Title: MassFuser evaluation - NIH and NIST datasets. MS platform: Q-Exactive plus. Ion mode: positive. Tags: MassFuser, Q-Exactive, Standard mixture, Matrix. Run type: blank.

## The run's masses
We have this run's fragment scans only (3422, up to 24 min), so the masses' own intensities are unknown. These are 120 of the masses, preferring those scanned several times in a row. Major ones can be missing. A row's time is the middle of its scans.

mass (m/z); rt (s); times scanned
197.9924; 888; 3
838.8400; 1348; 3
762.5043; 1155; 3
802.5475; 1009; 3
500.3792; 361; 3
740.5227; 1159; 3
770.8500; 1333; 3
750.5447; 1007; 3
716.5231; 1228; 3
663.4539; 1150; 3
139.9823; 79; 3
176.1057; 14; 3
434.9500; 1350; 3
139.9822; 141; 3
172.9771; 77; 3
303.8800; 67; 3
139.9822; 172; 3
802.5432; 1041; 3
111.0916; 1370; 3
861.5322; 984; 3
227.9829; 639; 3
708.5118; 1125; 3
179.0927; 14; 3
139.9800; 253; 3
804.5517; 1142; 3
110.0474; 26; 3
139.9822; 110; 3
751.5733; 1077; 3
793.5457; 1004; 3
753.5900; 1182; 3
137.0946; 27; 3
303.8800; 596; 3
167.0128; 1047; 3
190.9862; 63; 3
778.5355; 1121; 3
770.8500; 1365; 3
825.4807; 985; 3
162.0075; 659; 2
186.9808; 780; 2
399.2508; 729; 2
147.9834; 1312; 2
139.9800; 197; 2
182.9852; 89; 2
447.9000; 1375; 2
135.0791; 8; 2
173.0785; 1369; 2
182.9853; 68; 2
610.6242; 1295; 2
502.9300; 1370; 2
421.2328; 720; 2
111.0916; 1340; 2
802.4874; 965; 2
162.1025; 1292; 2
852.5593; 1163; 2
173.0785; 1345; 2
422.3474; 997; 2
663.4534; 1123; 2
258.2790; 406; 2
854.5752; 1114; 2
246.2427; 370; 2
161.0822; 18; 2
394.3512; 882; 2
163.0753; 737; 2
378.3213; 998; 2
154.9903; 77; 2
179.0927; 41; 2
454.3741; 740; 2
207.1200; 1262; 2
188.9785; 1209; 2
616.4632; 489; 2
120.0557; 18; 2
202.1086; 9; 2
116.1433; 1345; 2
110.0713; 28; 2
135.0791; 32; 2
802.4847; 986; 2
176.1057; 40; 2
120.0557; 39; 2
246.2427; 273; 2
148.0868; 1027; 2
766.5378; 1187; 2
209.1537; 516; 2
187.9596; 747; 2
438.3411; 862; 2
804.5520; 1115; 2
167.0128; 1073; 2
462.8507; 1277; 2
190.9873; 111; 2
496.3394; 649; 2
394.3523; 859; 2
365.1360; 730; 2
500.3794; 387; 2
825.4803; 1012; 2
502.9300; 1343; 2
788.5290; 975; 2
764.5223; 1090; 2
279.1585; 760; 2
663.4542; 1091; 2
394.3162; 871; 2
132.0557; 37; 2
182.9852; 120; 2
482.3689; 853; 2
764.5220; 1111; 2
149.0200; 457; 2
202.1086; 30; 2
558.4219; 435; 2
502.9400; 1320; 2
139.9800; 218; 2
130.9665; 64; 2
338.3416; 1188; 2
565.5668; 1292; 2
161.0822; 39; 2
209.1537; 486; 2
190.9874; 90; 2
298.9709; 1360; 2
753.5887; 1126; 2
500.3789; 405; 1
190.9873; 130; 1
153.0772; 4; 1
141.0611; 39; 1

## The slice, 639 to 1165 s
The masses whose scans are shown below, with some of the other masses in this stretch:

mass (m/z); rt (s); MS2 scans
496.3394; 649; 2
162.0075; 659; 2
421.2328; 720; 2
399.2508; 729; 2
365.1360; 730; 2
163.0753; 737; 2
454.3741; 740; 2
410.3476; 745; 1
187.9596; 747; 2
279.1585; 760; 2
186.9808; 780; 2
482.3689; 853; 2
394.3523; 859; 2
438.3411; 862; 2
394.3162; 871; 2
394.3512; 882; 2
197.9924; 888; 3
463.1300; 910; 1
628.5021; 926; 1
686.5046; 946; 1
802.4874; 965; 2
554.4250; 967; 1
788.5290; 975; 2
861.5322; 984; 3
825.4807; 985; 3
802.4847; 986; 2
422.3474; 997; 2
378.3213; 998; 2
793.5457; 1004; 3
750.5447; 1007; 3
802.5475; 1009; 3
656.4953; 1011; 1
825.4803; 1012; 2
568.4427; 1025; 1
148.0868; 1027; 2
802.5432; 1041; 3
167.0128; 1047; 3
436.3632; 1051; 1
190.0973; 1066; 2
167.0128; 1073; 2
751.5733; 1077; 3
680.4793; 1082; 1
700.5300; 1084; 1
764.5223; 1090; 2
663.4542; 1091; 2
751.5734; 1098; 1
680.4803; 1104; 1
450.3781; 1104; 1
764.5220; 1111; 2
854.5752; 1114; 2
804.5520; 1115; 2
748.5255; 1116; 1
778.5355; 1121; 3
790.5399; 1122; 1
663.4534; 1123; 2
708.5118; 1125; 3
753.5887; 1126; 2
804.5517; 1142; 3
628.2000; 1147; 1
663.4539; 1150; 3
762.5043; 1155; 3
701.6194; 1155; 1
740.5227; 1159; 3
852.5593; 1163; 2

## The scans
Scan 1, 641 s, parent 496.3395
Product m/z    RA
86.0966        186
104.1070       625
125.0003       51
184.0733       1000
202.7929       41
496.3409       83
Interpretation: Ion formula C24H51NO7P+; adduct and structure open. Likely class: Glycerophospholipids.

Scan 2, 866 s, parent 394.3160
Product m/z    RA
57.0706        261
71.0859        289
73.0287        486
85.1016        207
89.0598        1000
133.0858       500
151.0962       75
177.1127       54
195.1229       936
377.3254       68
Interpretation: Ion C20H44NO6+, likely [M+NH4]+ of C20H40O6; structure open. Likely class: Carboxylic acids and derivatives.

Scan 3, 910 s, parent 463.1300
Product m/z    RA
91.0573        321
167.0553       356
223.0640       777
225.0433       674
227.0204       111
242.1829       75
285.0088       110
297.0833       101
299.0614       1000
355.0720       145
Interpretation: Likely siloxane background ion.

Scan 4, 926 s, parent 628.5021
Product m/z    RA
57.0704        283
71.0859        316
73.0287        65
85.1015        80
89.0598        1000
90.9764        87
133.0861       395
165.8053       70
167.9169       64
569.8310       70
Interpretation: Ion C32H70NO10+, likely [M+NH4]+ of C32H66O10; structure open. Likely class: Organooxygen compounds.
Chance of each structure for C32H66O10 [M+NH4]+: CCCCCCCCCCCCCCOCCOCCOCCOCCOCCOCCOCCOCCOCCO: 0.50 | something else: 0.50

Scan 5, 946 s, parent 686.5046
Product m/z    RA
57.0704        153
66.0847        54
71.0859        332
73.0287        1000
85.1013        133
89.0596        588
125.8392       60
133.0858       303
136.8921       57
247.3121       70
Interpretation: Ion C34H72NO12+, likely [M+NH4]+ of C34H68O12; structure open. Likely class: Carboxylic acids and derivatives.
Chance of each structure for C34H68O12 [M+NH4]+: CCCCCCCCCCCCCOCCOCCOCCOCCOCCOCCOCCOCCOCCOCCC(=O)O: 0.17 | CCCCCCCCCCCCCOCCOCCOCCOCCOCCOCCOCCOCCOCCOCCOC=O (in silico): 0.12 | something else: 0.71

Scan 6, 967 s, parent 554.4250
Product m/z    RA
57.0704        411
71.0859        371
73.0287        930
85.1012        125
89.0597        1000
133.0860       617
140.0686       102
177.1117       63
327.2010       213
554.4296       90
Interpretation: Ion C28H60NO9+, likely [M+NH4]+ of C28H56O9; structure open.
Chance of each structure for C28H56O9 [M+NH4]+: CCCCCCCCCCCCCC(=O)OCCOCCOCCOCCOCCOCCOCCO: 0.25 | something else: 0.75

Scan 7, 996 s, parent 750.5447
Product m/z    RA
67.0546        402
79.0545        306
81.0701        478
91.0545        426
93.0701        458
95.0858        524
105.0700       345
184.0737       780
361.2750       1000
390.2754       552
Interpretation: Ion formula C43H77NO7P+; adduct and structure open. Likely class: Glycerophospholipids.

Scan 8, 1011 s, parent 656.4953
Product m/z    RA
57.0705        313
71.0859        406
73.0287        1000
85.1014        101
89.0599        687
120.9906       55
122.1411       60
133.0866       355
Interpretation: Ion C33H70NO11+, likely [M+NH4]+ of C33H66O11; structure open.
Chance of each structure for C33H66O11 [M+NH4]+: CCCCCCCCCCCCCOCCOCCOCCOCCOCCOCCOCCOCCOCCC(=O)OC: 0.05 | CCCCCCCCCCCCCOCCOCCOCCOCCOCCOCCOCCOCCOCCOC(C)=O: 0.05 | CCCCCCCCCCOCCOCCOCCOCCOCCOCCOCCOCCOCCC(=O)OC(C)(C)C: 0.03 | something else: 0.87

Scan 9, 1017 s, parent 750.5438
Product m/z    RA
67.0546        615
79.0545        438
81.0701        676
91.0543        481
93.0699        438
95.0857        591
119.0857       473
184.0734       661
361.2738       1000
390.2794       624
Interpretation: Ion formula C43H77NO7P+; adduct and structure open. Likely class: Glycerophospholipids.

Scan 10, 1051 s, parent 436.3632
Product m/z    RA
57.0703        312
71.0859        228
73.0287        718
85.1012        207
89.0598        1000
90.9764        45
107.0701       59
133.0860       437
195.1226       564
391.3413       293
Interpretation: Ion C23H50NO6+, likely [M+NH4]+ of C23H46O6; structure open. Likely class: Carboxylic acids and derivatives.
Chance of each structure for C23H46O6 [M+NH4]+: CCCCCCCCCCCCCCOCCOCCOCCOCCOC=O (in silico): 0.21 | something else: 0.79

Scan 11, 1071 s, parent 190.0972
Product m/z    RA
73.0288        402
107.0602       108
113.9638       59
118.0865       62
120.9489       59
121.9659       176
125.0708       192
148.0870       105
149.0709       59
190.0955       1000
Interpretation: Ion formula C10H12N3O+; adduct and structure open.
Chance of each structure for C10H11N3O [M+H]+: Cc1cc(C)n2c(=O)cc(C)nc2n1 (in silico): 0.12 | something else: 0.88

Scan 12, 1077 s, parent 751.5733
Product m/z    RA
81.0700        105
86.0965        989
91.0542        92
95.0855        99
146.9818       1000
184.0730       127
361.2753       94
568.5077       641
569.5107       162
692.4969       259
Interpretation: Ion C41H81N2NaO6P+, likely [M+Na]+ of C41H81N2O6P; structure open. Likely class: Sphingolipids.

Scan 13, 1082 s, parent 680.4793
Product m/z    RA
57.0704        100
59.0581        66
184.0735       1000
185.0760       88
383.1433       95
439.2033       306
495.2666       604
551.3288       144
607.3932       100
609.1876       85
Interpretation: Ion formula C42H67NO4P+; adduct and structure open. Another ion of the same compound would help confirm this.

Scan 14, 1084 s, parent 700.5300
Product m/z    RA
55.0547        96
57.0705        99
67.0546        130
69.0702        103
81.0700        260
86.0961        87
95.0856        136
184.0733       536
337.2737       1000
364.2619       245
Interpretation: Ion formula C39H75NO7P+; adduct and structure open. Likely class: Glycerophospholipids.

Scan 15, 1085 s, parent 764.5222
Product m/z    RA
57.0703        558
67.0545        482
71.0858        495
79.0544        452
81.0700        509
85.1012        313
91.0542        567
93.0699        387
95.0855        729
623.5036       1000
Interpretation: Lipid PE 38:6 (C43H74NO8P, [M+H]+); chains and positions are not fixed.

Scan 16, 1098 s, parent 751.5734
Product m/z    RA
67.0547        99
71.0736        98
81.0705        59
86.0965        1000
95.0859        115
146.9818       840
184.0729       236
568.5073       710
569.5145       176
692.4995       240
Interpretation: Ion C41H81N2NaO6P+, likely [M+Na]+ of C41H81N2O6P; structure open. Likely class: Sphingolipids.

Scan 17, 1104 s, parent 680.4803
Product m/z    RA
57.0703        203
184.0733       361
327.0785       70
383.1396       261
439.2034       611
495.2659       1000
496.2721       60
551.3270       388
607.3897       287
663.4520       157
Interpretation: Ion formula C42H67NO4P+; adduct and structure open. Likely class: Organic phosphoric acids and derivatives.

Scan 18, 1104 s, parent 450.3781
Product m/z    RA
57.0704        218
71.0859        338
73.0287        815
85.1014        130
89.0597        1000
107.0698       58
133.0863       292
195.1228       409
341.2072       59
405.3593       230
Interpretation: Ion C24H52NO6+, likely [M+NH4]+ of C24H48O6; structure open. Likely class: Carboxylic acids and derivatives.
Chance of each structure for C24H48O6 [M+NH4]+: CCCCCCCCCCCCCCCOCCOCCOCCOCCOC=O (in silico): 0.20 | something else: 0.80

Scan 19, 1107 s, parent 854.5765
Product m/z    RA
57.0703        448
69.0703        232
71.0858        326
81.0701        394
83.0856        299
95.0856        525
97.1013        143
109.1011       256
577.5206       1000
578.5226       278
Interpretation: Lipid PI 34:1 (C43H81O13P, [M+NH4]+); chains and positions are not fixed.

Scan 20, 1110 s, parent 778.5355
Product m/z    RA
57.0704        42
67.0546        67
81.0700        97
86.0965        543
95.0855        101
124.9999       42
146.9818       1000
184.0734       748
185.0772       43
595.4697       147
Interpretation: Ion C42H78NNaO8P+, likely [M+Na]+ of C42H78NO8P; structure open. Likely class: Glycerophospholipids.

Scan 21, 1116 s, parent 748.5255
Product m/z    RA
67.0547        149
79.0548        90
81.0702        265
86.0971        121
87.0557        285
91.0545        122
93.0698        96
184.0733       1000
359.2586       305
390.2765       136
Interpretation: Ion formula C43H75NO7P+; adduct and structure open. Likely class: Glycerophospholipids.

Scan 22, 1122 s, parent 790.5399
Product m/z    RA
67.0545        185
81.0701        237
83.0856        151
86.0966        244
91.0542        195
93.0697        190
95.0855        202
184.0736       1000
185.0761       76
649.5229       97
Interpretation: Ion formula C45H77NO8P+; adduct and structure open. Likely class: Glycerophospholipids.

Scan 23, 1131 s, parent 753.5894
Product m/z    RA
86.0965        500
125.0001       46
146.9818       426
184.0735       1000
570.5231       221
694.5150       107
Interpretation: Ion formula C41H83N2NaO6P+; adduct and structure open. Likely class: Sphingolipids.

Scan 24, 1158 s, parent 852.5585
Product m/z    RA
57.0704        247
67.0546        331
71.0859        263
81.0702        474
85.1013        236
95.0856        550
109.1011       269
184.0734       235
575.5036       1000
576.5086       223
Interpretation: Ion formula C43H83NO13P+; adduct and structure open. Likely class: Glycerophospholipids.

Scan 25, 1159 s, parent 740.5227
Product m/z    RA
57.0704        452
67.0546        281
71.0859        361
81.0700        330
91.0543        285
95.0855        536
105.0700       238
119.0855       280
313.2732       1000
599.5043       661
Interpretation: Ion formula C41H75NO8P+; adduct and structure open. Likely class: Glycerophospholipids.

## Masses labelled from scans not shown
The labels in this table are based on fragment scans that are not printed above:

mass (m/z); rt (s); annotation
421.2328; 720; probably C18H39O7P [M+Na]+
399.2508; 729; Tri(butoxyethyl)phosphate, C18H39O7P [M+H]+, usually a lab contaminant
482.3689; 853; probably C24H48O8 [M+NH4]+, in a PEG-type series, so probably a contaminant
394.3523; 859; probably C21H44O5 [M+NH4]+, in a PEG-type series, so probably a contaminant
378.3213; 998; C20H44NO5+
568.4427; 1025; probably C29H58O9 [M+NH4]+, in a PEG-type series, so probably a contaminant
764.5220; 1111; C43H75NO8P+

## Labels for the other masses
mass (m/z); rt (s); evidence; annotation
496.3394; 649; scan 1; C24H51NO7P+
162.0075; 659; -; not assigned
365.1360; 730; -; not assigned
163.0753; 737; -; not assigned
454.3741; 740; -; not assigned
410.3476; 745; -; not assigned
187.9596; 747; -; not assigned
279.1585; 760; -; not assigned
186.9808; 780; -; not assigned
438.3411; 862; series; likely a PEG-type polymer or detergent, in a series with steps of C2H4O
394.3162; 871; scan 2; probably C20H40O6 [M+NH4]+, in a PEG-type series, so probably a contaminant
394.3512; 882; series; likely a PEG-type polymer or detergent, in a series with steps of C2H4O
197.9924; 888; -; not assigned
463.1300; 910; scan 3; probably a siloxane background ion
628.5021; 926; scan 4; probably C32H66O10 [M+NH4]+, in a PEG-type series, so probably a contaminant
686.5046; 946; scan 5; probably C34H68O12 [M+NH4]+
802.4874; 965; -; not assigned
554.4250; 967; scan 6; probably C28H56O9 [M+NH4]+
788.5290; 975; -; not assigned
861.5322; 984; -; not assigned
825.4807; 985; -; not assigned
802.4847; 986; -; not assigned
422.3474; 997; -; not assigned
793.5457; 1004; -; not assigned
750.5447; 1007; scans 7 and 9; C43H77NO7P+
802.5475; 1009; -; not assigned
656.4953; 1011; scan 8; probably C33H66O11 [M+NH4]+, in a PEG-type series, so probably a contaminant
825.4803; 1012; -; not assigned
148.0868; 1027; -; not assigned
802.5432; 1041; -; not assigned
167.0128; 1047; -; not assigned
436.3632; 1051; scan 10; probably C23H46O6 [M+NH4]+, in a PEG-type series, so probably a contaminant
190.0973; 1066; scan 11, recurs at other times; C10H12N3O+ (perhaps background, or a peak's tail)
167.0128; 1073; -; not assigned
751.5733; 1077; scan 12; probably C41H81N2O6P [M+Na]+
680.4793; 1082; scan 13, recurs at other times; probably C42H67NO4P+ (perhaps background, or a peak's tail)
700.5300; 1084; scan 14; C39H75NO7P+
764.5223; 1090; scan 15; PE 38:6, C43H74NO8P [M+H]+
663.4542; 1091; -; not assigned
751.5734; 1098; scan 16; probably C41H81N2O6P [M+Na]+
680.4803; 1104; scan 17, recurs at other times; C42H67NO4P+ (perhaps background, or a peak's tail)
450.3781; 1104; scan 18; probably C24H48O6 [M+NH4]+
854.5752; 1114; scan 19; PI 34:1, C43H81O13P [M+NH4]+
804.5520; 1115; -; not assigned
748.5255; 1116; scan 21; C43H75NO7P+
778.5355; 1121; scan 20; probably C42H78NO8P [M+Na]+
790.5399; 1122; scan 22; C45H77NO8P+
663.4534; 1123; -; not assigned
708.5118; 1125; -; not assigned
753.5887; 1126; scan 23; C41H83N2NaO6P+
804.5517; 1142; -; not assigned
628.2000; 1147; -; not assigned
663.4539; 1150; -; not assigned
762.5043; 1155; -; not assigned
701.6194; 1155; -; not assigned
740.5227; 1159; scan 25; C41H75NO8P+
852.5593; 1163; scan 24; C43H83NO13P+